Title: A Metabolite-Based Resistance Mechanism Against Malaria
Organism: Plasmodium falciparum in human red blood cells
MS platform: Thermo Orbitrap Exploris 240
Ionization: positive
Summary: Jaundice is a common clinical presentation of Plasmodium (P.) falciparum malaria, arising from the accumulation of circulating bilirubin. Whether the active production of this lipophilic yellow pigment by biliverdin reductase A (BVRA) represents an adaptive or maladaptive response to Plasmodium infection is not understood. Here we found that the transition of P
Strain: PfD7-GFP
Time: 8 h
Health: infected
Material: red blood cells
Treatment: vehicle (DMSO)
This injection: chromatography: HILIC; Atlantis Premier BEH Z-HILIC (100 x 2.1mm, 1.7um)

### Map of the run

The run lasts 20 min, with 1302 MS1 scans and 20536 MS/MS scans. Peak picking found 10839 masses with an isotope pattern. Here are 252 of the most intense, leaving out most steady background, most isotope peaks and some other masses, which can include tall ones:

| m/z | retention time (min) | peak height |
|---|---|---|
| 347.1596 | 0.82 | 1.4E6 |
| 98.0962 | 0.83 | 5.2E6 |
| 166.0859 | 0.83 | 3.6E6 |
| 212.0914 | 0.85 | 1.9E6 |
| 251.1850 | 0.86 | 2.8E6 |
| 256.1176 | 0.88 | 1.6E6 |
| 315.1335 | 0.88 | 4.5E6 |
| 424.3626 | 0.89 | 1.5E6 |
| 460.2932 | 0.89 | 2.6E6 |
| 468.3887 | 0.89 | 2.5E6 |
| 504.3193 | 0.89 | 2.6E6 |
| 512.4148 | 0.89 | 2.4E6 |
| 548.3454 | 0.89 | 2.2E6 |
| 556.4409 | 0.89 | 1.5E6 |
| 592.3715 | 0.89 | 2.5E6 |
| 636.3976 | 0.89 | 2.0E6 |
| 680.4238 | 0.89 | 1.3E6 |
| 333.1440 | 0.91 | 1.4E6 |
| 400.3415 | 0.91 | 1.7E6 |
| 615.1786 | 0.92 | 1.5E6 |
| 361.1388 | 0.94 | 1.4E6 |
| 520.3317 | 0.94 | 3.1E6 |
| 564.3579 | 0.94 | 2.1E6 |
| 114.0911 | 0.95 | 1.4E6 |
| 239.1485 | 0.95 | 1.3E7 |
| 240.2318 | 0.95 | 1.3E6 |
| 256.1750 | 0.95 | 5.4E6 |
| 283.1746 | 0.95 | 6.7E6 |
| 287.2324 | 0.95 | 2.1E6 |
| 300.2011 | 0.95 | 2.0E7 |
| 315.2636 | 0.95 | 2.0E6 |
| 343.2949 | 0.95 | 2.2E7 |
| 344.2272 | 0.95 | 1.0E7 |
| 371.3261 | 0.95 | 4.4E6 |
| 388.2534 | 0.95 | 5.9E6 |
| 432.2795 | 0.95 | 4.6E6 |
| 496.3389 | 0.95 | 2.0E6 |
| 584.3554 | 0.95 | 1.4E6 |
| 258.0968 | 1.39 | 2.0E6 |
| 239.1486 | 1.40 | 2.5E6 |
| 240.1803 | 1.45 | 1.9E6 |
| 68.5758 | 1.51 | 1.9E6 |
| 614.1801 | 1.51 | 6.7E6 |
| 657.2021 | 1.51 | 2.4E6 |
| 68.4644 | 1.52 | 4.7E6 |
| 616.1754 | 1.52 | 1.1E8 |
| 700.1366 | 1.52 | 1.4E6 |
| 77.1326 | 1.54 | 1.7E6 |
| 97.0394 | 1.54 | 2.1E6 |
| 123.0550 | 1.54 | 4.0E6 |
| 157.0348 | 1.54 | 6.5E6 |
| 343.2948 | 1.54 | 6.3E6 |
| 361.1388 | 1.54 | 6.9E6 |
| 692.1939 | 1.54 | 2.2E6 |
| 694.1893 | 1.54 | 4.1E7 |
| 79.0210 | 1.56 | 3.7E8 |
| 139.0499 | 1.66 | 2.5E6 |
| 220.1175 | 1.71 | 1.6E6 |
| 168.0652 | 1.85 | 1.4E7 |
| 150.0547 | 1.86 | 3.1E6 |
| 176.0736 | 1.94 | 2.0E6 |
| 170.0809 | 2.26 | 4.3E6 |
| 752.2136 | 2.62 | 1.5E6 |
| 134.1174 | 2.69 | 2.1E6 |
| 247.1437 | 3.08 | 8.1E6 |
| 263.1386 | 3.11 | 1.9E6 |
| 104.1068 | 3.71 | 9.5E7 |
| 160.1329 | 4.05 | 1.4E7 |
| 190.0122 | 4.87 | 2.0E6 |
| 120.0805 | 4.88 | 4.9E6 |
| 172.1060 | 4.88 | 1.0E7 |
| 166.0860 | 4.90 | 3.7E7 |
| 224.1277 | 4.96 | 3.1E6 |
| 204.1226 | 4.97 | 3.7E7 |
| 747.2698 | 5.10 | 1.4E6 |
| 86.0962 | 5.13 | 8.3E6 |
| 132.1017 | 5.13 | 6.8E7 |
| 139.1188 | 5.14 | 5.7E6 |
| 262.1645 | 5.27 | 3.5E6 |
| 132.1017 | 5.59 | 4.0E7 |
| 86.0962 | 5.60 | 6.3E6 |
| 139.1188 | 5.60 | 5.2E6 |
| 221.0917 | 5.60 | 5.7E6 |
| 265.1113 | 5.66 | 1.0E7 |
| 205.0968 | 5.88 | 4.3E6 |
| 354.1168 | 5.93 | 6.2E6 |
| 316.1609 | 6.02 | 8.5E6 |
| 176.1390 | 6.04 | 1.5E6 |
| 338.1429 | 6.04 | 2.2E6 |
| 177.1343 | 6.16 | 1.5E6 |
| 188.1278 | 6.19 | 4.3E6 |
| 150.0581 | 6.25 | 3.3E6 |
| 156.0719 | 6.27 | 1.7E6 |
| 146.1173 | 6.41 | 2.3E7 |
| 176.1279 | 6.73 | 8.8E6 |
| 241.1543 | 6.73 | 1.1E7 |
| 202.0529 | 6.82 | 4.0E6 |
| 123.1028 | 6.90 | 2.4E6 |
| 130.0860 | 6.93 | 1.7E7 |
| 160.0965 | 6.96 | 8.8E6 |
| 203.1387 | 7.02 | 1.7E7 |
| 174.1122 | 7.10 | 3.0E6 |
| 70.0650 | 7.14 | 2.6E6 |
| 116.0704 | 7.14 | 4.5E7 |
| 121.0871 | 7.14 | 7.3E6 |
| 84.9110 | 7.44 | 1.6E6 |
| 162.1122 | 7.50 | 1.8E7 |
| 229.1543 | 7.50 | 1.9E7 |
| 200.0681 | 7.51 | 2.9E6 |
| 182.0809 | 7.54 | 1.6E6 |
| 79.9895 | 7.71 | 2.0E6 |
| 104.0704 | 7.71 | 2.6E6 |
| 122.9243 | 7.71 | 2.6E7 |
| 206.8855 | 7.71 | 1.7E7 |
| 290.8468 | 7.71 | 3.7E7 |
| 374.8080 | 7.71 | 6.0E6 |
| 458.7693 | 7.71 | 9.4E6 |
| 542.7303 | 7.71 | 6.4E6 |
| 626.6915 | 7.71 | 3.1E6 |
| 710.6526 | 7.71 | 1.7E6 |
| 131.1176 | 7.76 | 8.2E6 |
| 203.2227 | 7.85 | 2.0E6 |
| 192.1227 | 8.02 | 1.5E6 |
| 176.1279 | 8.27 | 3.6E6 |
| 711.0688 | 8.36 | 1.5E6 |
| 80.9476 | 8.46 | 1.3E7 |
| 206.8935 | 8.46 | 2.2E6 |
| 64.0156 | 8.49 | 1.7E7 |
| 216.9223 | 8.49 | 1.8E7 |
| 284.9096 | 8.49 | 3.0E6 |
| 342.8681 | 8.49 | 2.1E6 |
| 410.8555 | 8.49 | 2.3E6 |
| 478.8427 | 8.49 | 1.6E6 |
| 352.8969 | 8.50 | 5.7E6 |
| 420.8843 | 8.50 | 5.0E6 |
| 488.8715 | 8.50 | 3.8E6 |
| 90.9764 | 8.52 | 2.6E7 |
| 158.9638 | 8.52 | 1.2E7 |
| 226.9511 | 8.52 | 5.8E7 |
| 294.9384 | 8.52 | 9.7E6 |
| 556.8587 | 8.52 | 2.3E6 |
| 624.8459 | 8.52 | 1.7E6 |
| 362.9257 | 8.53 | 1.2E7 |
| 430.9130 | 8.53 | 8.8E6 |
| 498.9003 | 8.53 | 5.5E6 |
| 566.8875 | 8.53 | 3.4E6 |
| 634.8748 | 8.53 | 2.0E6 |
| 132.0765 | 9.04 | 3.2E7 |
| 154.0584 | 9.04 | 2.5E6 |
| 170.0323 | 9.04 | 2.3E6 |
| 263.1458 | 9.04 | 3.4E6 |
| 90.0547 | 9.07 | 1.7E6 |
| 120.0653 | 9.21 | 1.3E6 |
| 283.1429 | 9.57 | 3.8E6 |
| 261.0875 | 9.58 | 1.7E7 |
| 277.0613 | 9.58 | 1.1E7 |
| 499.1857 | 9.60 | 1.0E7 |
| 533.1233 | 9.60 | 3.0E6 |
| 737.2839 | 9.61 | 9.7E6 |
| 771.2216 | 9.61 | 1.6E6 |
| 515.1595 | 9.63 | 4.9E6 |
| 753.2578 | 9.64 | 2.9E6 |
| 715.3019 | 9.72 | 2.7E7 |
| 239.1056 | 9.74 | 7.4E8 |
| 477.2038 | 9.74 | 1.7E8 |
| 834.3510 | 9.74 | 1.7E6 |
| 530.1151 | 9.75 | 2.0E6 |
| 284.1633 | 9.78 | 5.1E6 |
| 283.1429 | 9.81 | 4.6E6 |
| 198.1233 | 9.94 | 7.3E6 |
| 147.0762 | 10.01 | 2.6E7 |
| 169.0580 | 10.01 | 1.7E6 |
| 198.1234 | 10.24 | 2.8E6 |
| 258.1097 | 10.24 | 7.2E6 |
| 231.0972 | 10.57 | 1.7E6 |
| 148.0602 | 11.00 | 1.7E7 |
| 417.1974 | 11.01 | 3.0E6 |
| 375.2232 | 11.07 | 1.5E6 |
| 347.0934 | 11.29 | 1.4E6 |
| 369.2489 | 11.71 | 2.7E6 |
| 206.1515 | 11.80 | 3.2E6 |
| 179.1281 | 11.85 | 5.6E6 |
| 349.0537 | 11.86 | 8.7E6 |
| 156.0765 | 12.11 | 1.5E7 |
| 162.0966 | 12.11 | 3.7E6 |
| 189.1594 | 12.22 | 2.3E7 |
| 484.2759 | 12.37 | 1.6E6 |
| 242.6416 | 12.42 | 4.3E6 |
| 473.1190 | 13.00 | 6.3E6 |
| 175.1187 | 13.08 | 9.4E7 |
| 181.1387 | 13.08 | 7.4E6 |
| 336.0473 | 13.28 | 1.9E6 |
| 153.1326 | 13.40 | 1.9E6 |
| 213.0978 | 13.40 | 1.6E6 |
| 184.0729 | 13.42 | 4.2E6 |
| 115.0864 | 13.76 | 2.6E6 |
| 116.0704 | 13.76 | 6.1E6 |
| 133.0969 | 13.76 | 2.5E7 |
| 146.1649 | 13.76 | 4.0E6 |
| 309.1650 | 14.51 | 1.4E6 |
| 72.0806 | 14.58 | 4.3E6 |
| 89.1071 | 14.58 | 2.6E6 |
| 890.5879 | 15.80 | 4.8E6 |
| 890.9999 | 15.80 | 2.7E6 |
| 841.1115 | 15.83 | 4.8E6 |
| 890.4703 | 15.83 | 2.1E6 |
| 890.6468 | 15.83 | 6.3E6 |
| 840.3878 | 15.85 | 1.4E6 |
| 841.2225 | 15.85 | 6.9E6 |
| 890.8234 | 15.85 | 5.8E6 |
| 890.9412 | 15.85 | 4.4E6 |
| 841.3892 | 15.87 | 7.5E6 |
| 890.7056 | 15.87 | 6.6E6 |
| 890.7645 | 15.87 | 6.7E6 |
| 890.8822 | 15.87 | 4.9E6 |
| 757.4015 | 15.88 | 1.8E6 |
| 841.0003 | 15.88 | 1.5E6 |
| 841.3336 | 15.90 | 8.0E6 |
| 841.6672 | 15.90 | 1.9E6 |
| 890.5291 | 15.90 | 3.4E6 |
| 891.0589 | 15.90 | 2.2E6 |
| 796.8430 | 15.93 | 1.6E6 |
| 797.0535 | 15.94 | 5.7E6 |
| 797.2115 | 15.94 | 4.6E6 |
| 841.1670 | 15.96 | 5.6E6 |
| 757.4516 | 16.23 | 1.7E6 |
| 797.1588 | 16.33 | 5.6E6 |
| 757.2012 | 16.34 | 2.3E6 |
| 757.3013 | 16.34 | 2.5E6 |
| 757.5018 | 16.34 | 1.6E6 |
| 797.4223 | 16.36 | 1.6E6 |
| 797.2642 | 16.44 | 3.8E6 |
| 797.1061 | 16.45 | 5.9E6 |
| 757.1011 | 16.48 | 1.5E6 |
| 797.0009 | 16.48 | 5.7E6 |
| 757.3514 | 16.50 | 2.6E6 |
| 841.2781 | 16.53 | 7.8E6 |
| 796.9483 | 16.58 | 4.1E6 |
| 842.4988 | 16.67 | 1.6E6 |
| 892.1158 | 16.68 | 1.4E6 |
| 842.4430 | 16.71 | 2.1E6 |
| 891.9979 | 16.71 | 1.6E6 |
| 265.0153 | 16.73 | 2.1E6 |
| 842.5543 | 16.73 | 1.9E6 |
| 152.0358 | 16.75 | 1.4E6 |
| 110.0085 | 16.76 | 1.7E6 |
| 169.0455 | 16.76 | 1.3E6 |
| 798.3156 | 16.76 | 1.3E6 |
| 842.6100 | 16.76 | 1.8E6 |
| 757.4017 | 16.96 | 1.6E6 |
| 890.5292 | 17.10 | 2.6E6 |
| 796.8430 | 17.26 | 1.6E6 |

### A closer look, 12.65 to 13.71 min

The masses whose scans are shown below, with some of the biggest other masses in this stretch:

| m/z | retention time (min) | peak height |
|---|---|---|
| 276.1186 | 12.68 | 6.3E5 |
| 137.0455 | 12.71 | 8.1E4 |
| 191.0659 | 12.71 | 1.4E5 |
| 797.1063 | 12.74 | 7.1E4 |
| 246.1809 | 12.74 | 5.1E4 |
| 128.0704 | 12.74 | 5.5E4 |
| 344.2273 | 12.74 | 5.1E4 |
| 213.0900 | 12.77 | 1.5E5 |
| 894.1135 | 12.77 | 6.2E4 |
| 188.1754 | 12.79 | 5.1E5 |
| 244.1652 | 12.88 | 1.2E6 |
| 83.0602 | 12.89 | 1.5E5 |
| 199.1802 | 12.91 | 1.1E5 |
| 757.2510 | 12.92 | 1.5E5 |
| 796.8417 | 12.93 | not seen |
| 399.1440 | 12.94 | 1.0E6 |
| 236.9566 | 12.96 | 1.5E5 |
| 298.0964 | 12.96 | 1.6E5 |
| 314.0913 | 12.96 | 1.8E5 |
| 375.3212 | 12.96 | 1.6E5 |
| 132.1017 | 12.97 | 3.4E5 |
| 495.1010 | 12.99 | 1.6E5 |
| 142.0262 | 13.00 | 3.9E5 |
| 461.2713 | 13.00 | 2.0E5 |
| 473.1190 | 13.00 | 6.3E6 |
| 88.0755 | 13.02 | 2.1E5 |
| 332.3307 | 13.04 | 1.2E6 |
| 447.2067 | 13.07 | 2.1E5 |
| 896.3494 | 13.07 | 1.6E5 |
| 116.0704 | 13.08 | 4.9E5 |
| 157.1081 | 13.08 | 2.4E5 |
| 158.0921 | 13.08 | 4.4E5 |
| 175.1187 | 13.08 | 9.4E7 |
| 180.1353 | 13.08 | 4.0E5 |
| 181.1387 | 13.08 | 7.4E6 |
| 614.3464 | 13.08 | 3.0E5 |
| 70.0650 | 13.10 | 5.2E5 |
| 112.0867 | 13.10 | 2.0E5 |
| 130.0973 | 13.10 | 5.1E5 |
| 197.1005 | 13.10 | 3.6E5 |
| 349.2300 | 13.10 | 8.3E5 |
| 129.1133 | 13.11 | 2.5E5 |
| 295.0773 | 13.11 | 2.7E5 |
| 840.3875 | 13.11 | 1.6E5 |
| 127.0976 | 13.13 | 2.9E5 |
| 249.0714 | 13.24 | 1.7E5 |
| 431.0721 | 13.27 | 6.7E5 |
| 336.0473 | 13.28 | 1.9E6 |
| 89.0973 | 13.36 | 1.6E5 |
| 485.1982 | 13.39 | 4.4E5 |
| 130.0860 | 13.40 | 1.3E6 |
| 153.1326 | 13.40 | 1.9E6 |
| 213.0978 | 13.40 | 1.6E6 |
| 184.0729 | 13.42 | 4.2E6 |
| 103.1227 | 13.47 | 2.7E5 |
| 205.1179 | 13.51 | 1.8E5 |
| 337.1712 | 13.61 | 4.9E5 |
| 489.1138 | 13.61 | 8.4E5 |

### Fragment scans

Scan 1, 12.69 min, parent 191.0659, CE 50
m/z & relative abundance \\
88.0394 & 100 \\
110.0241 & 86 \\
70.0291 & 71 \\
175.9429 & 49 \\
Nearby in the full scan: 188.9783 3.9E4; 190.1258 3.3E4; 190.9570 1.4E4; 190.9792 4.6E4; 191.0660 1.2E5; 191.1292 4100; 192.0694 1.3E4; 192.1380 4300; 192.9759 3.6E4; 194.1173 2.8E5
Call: The ion is C6H11N2O5+. Estimated probability 0.98. Likely class: Carboxylic acids and derivatives.
Peak formulas, by exact mass:
- 70.0291 = C3H4NO+
- 88.0394 = C3H6NO2+
- 110.0241 = C5H4NO2+
Candidates for C6H10N2O5 [M+H]+, with the chance of each:
- NC(CC(=O)O)C(=O)NCC(=O)O 0.40
- Glycyl-dl-aspartic acid, NCC(=O)NC(CC(=O)O)C(=O)O 0.07
- H-ASP(GLY-OH)-OH, NC(CC(=O)NCC(=O)O)C(=O)O 0.07
- something else 0.46

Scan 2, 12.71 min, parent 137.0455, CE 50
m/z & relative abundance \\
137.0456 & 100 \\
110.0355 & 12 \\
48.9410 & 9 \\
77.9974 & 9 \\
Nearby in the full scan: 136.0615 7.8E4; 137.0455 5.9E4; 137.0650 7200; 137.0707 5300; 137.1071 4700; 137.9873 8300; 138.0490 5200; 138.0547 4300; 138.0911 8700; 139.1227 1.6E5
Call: The ion is C5H5N4O+. May be an in-source fragment. Estimated probability 0.92.
Peak formulas, by exact mass:
- 77.9974 = C4NO+
- 110.0355 = C4H4N3O+
- 137.0456 = C5H5N4O+ precursor

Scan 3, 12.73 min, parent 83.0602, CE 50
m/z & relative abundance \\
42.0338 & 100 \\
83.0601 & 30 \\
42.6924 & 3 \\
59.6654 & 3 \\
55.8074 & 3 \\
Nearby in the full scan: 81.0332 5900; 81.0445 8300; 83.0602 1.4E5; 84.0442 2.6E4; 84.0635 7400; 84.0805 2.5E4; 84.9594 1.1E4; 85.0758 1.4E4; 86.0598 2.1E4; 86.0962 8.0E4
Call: The ion is C4H7N2+. A better scan would help confirm this. Estimated probability 0.98.
Peak formulas, by exact mass:
- 42.0338 = C2H4N+
- 83.0601 = C4H7N2+ precursor

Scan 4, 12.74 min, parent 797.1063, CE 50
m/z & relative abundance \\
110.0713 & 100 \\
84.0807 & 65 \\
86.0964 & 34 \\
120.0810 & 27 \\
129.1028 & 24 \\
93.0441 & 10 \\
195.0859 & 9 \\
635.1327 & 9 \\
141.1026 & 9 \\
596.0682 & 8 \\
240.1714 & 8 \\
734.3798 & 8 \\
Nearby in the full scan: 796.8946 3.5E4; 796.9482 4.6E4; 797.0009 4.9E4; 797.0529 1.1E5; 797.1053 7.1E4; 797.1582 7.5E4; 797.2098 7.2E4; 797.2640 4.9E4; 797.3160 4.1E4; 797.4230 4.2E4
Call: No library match. Formula: undetermined. By mass alone: 120.0810 C8H10N+, 110.0713 C5H8N3+, 86.0964 C5H12N+, 84.0807 C5H10N+. Possible markers: 120.0810 (phenylalanine immonium), 110.0713 (histidine immonium), 86.0964 (leucine or isoleucine immonium). The spectrum may be mixed.

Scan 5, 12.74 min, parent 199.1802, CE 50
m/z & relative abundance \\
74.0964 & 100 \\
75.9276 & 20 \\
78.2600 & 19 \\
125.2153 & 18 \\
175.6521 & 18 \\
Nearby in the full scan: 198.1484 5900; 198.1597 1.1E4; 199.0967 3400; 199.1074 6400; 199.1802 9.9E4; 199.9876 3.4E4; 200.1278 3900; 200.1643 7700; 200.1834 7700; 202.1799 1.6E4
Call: Ion C11H23N2O+, likely [M+H]+ of C11H22N2O; structure open. Estimated probability 0.89. Likely class: Organic carbonic acids and derivatives. A better scan would help confirm this.
Peak formulas, by exact mass:
- 74.0964 = C4H12N+
Candidates for C11H22N2O [M+H]+, with the chance of each:
- 3-cyclohexyl-1,1-diethylurea, CCN(CC)C(=O)NC1CCCCC1 0.18
- something else 0.82

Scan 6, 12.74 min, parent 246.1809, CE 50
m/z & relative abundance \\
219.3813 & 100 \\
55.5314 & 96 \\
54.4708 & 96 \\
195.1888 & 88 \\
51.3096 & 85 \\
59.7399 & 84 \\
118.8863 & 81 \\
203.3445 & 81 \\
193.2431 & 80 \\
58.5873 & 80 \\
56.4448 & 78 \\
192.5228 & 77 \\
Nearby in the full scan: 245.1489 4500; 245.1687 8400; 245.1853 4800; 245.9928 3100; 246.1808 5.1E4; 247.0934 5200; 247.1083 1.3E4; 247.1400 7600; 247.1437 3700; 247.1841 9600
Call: The ion is C11H24N3O3+. A better scan would help confirm this. Much of the strong signal is not assigned to this ion.

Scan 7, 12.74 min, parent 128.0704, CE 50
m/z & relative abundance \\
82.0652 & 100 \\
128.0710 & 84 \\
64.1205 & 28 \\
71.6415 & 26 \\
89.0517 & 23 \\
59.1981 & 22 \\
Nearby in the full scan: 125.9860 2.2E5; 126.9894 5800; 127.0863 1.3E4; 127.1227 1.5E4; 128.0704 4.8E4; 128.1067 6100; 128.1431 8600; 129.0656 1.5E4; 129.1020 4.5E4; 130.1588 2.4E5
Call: The ion is C6H10NO2+. A better scan would help confirm this. Estimated probability 0.98.
Peak formulas, by exact mass:
- 82.0652 = C5H8N+
- 128.0710 = C6H10NO2+ precursor
Candidates, with the chance of each:
- O=C(O)C1=NCCCC1 as [M+H]+ 0.28
- Isoguvacine, O=C(O)C1=CCNCC1 as [M+H]+ 0.06
- O=C(O)C1CCC(O)CN1 as [M+H-H2O]+ 0.04
- 4-Methylene-proline, C=C1CNC(C(=O)O)C1 as [M+H]+ 0.04
- something else 0.58

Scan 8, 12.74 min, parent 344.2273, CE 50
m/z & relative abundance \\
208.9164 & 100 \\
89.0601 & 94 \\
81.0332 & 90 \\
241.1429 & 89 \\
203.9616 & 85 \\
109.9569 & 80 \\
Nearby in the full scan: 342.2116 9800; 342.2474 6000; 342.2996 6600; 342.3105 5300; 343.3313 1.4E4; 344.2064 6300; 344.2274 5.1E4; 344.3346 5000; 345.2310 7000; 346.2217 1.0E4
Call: Best ion formula, uncertain: C14H34NO8+. Estimated probability 0.74.
Peak formulas, by exact mass:
- 81.0332 = C5H5O+
- 89.0601 = C4H9O2+
- 241.1429 = C13H21O4+

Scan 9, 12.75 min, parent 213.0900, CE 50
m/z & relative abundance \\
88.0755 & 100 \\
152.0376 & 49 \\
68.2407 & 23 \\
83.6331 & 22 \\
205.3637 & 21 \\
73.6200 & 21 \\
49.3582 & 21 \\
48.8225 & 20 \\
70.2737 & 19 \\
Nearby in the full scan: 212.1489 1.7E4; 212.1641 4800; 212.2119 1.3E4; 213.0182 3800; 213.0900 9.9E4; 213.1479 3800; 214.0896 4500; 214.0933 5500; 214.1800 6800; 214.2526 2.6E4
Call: Ion C6H17N2O4S+, likely [M+H]+ of C6H16N2O4S; structure open. Estimated probability 0.82.
Peak formulas, by exact mass:
- 88.0755 = C4H10NO+
- 152.0376 = C4H10NO3S+

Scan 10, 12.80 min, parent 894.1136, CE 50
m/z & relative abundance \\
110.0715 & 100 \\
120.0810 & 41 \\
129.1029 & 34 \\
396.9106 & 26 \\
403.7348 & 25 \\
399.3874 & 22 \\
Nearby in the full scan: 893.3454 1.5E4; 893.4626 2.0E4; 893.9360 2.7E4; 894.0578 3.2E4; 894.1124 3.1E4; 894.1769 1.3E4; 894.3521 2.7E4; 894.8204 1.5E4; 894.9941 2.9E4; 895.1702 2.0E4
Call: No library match. Formula: undetermined. By mass alone: 120.0810 C8H10N+, 110.0715 C5H8N3+. Possible markers: 120.0810 (phenylalanine immonium), 110.0715 (histidine immonium). The spectrum may be mixed.

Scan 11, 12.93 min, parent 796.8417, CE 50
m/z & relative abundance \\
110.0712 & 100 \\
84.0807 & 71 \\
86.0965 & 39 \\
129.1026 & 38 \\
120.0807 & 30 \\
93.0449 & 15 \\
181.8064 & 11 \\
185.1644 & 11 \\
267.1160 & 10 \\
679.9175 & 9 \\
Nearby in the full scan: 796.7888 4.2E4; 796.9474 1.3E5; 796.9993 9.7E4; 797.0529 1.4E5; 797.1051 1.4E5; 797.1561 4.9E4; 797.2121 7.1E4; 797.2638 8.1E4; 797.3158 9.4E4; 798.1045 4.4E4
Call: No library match. Formula: undetermined. By mass alone: 129.1026 C6H13N2O+, 120.0807 C8H10N+, 110.0712 C5H8N3+, 93.0449 C5H5N2+, 86.0965 C5H12N+, 84.0807 C5H10N+. Possible markers: 120.0807 (phenylalanine immonium), 110.0712 (histidine immonium), 86.0965 (leucine or isoleucine immonium).

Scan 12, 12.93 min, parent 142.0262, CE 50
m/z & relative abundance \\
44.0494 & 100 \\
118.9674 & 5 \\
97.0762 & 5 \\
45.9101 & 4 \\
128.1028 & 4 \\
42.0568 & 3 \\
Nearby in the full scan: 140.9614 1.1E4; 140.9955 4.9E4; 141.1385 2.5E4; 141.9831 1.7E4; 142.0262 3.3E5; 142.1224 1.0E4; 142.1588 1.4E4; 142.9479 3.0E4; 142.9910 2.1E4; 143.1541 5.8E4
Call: The ion is C2H9NO4P+. Estimated probability 1.00.
Peak formulas, by exact mass:
- 44.0494 = C2H6N+
Candidates for C2H8NO4P [M+H]+, with the chance of each:
- Ethanolamine phosphate, NCCOP(=O)(O)O 0.30
- something else 0.70

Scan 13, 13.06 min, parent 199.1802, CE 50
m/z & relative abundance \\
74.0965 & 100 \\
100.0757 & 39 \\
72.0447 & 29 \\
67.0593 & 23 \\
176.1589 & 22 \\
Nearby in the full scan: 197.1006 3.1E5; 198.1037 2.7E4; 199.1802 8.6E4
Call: Ion C11H23N2O+, likely [M+H]+ of C11H22N2O; structure open. Estimated probability 0.90. Likely class: Organic carbonic acids and derivatives.
Peak formulas, by exact mass:
- 72.0447 = C3H6NO+
- 74.0965 = C4H12N+
- 100.0757 = C5H10NO+

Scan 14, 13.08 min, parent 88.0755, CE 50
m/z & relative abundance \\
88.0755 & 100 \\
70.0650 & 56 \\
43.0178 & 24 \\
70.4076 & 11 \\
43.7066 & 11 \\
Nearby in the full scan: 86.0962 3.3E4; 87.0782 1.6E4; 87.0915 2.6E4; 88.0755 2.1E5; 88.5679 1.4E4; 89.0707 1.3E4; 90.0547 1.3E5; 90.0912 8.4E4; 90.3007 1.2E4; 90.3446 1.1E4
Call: Ion C4H10NO+, likely [M+H]+ of C4H9NO; structure open. Estimated probability 0.88.
Peak formulas, by exact mass:
- 43.0178 = C2H3O+
- 70.0650 = C4H8N+
- 88.0755 = C4H10NO+ precursor
Candidates for C4H9NO [M+H]+, with the chance of each:
- Dimethylacetamide, CC(=O)N(C)C 0.12
- 3-aminobutan-2-one, CC(=O)C(C)N 0.07
- pyrrolidin-3-ol, OC1CCNC1 0.04
- 2-(1-Aziridinyl)ethanol, OCCN1CC1 0.03
- something else 0.74

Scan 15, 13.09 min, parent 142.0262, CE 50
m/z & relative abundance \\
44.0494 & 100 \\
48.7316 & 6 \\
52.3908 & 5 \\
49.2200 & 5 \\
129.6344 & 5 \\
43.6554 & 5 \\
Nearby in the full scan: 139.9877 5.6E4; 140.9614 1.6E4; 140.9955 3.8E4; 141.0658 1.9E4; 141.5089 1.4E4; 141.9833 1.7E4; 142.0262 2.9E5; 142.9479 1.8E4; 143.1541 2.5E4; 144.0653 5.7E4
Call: [M+H]+ of C2H8NO4P, probably Ethanolamine phosphate, NCCOP(=O)(O)O. A better scan would help confirm this. Estimated probability 0.71.
Peak formulas, by exact mass:
- 44.0494 = C2H6N+
Candidates for C2H8NO4P [M+H]+, with the chance of each:
- Ethanolamine phosphate, NCCOP(=O)(O)O 0.71
- something else 0.29

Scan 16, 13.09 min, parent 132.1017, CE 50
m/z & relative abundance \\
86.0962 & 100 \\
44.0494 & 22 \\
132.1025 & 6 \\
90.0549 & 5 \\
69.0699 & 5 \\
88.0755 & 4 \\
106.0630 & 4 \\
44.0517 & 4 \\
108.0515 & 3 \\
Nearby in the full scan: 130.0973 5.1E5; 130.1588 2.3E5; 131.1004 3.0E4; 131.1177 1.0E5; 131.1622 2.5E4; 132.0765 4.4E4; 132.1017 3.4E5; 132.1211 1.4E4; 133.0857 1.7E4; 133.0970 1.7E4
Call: Likely Leucine, CC(C)CC(N)C(=O)O or a close isomer (C6H13NO2, [M+H]+). Estimated probability 0.81. Likely class: Carboxylic acids and derivatives.
Peak formulas, by exact mass:
- 44.0494 = C2H6N+
- 69.0699 = C5H9+
- 86.0962 = C5H12N+
- 88.0755 = C4H10NO+
- 90.0549 = C3H8NO2+
- 132.1025 = C6H14NO2+ precursor

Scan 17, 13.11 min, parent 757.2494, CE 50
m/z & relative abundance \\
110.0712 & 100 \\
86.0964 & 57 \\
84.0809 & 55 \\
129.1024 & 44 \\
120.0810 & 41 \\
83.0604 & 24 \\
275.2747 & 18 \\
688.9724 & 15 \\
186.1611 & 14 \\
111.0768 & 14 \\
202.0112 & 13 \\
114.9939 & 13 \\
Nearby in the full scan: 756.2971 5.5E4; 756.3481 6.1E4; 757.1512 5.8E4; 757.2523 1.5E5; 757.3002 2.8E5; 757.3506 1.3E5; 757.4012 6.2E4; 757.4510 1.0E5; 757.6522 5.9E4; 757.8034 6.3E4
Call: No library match. Formula: undetermined. By mass alone: 129.1024 C6H13N2O+, 120.0810 C8H10N+, 110.0712 C5H8N3+, 86.0964 C5H12N+, 84.0809 C5H10N+, 83.0604 C4H7N2+. Possible markers: 120.0810 (phenylalanine immonium), 110.0712 (histidine immonium), 86.0964 (leucine or isoleucine immonium). The spectrum may be mixed.

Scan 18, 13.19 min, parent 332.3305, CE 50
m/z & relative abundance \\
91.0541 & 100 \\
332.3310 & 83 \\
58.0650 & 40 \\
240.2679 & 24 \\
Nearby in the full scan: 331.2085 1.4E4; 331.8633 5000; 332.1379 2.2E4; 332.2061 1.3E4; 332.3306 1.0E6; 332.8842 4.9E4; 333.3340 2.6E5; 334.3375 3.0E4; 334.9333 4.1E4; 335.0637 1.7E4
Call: The ion is C23H42N+. Estimated probability 1.00. Likely class: Benzene and substituted derivatives.
Peak formulas, by exact mass:
- 58.0650 = C3H8N+
- 91.0541 = C7H7+
- 240.2679 = C16H34N+
- 332.3310 = C23H42N+ precursor

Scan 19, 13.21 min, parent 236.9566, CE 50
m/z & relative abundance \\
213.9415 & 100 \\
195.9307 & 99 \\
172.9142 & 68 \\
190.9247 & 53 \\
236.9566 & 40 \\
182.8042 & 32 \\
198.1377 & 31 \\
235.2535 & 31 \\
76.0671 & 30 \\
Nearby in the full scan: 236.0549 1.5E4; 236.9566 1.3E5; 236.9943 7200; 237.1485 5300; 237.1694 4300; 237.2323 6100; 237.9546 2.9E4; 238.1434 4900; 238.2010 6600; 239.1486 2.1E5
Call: Likely inorganic or metal-containing ion. Estimated probability 0.80.

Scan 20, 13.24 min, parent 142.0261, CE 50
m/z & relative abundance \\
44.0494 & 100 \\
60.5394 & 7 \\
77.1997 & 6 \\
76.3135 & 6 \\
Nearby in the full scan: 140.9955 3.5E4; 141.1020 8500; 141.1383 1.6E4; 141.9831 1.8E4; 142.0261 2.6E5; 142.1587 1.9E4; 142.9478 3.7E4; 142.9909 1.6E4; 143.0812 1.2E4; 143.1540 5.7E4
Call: Ion C2H9NO4P+, likely [M+H]+ of C2H8NO4P; structure open. A better scan would help confirm this. Estimated probability 0.73.
Peak formulas, by exact mass:
- 44.0494 = C2H6N+
Candidates for C2H8NO4P [M+H]+, with the chance of each:
- Ethanolamine phosphate, NCCOP(=O)(O)O 0.45
- something else 0.55

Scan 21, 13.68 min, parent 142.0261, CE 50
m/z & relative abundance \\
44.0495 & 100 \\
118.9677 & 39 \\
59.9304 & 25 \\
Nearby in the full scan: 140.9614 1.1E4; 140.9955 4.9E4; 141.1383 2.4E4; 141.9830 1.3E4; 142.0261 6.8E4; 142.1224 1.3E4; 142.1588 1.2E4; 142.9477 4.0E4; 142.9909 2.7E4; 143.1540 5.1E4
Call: The ion is C2H9NO4P+. Estimated probability 0.99.
Peak formulas, by exact mass:
- 44.0495 = C2H6N+
Candidates for C2H8NO4P [M+H]+, with the chance of each:
- Ethanolamine phosphate, NCCOP(=O)(O)O 0.16
- something else 0.84

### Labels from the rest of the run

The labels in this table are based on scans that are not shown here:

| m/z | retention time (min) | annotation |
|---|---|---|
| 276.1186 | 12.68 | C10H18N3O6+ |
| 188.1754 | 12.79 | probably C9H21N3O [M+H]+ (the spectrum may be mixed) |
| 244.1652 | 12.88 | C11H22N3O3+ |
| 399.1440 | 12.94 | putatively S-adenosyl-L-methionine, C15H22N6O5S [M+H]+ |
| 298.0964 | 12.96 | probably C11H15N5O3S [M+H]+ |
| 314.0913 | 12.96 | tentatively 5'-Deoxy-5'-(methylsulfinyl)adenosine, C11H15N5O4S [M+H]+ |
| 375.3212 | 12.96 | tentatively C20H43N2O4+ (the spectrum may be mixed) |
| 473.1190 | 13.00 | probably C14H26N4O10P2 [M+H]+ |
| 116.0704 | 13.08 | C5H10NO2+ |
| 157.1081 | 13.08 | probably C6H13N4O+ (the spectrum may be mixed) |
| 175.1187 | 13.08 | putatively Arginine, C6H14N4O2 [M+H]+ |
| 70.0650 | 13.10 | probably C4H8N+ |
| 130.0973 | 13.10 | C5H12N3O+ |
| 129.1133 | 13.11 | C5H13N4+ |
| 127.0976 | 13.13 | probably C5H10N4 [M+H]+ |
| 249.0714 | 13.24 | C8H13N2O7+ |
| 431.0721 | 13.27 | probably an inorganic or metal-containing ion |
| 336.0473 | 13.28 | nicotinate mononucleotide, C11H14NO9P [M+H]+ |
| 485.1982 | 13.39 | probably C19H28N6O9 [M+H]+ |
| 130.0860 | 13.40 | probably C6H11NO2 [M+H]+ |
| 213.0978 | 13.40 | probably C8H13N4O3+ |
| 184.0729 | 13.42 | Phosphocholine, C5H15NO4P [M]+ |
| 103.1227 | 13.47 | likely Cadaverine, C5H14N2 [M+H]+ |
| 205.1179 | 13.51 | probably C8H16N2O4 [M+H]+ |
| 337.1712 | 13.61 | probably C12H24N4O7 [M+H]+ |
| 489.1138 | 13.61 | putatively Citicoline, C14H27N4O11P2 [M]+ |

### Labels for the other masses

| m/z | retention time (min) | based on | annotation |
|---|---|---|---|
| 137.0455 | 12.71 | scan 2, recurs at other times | C5H5N4O+ (perhaps background, or a peak's tail) |
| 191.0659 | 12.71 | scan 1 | C6H11N2O5+ |
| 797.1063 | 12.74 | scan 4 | unassigned |
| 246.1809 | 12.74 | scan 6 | probably C11H24N3O3+ (the spectrum may be mixed) |
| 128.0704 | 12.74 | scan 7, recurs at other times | probably C6H10NO2+ (perhaps background, or a peak's tail) |
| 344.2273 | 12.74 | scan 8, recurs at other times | tentatively C14H34NO8+ (perhaps background, or a peak's tail) |
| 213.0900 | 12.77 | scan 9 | probably C6H16N2O4S [M+H]+ |
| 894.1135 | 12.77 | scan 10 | unassigned |
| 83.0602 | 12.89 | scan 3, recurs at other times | probably C4H7N2+ (perhaps background, or a peak's tail) |
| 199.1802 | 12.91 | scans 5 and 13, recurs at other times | probably C11H22N2O [M+H]+ (perhaps background, or a peak's tail) |
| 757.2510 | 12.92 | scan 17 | unassigned |
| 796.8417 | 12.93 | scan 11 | unassigned |
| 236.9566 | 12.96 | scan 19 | probably an inorganic or metal-containing ion |
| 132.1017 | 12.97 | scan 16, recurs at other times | likely Leucine or an isomer, C6H13NO2 [M+H]+ (perhaps background, or a peak's tail) |
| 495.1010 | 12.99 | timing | probably [M+Na]+ of the molecule that gives 473.1190 (C14H26N4O10P2) |
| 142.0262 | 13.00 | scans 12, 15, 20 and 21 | likely Ethanolamine phosphate, C2H8NO4P [M+H]+ |
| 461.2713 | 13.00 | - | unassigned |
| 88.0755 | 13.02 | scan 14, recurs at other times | probably C4H9NO [M+H]+ (perhaps background, or a peak's tail) |
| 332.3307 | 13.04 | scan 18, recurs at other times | C23H42N+ (perhaps background, or a peak's tail) |
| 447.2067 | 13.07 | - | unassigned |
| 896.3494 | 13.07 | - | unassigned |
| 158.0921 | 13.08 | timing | probably [M+H-NH3]+ of the molecule that gives 175.1187 (putatively Arginine) |
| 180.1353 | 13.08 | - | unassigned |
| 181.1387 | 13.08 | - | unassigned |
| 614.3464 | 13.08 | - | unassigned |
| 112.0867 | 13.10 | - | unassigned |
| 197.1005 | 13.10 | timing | probably [M+Na]+ of the molecule that gives 175.1187 (putatively Arginine) |
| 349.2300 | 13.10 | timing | probably [2M+H]+ of the molecule that gives 175.1187 (putatively Arginine) |
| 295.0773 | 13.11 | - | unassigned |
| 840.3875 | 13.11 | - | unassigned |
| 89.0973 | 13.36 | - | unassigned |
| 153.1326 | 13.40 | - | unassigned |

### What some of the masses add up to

- At 13.00 min, 2 masses probably come from one molecule, C14H26N4O10P2: 473.1190 [M+H]+ and 495.1010 [M+Na]+.
- At 13.08 min, 4 masses probably come from one molecule, putatively Arginine (C6H14N4O2): 175.1187 [M+H]+, 197.1005 [M+Na]+, 349.2300 [2M+H]+ and 158.0921 [M+H-NH3]+.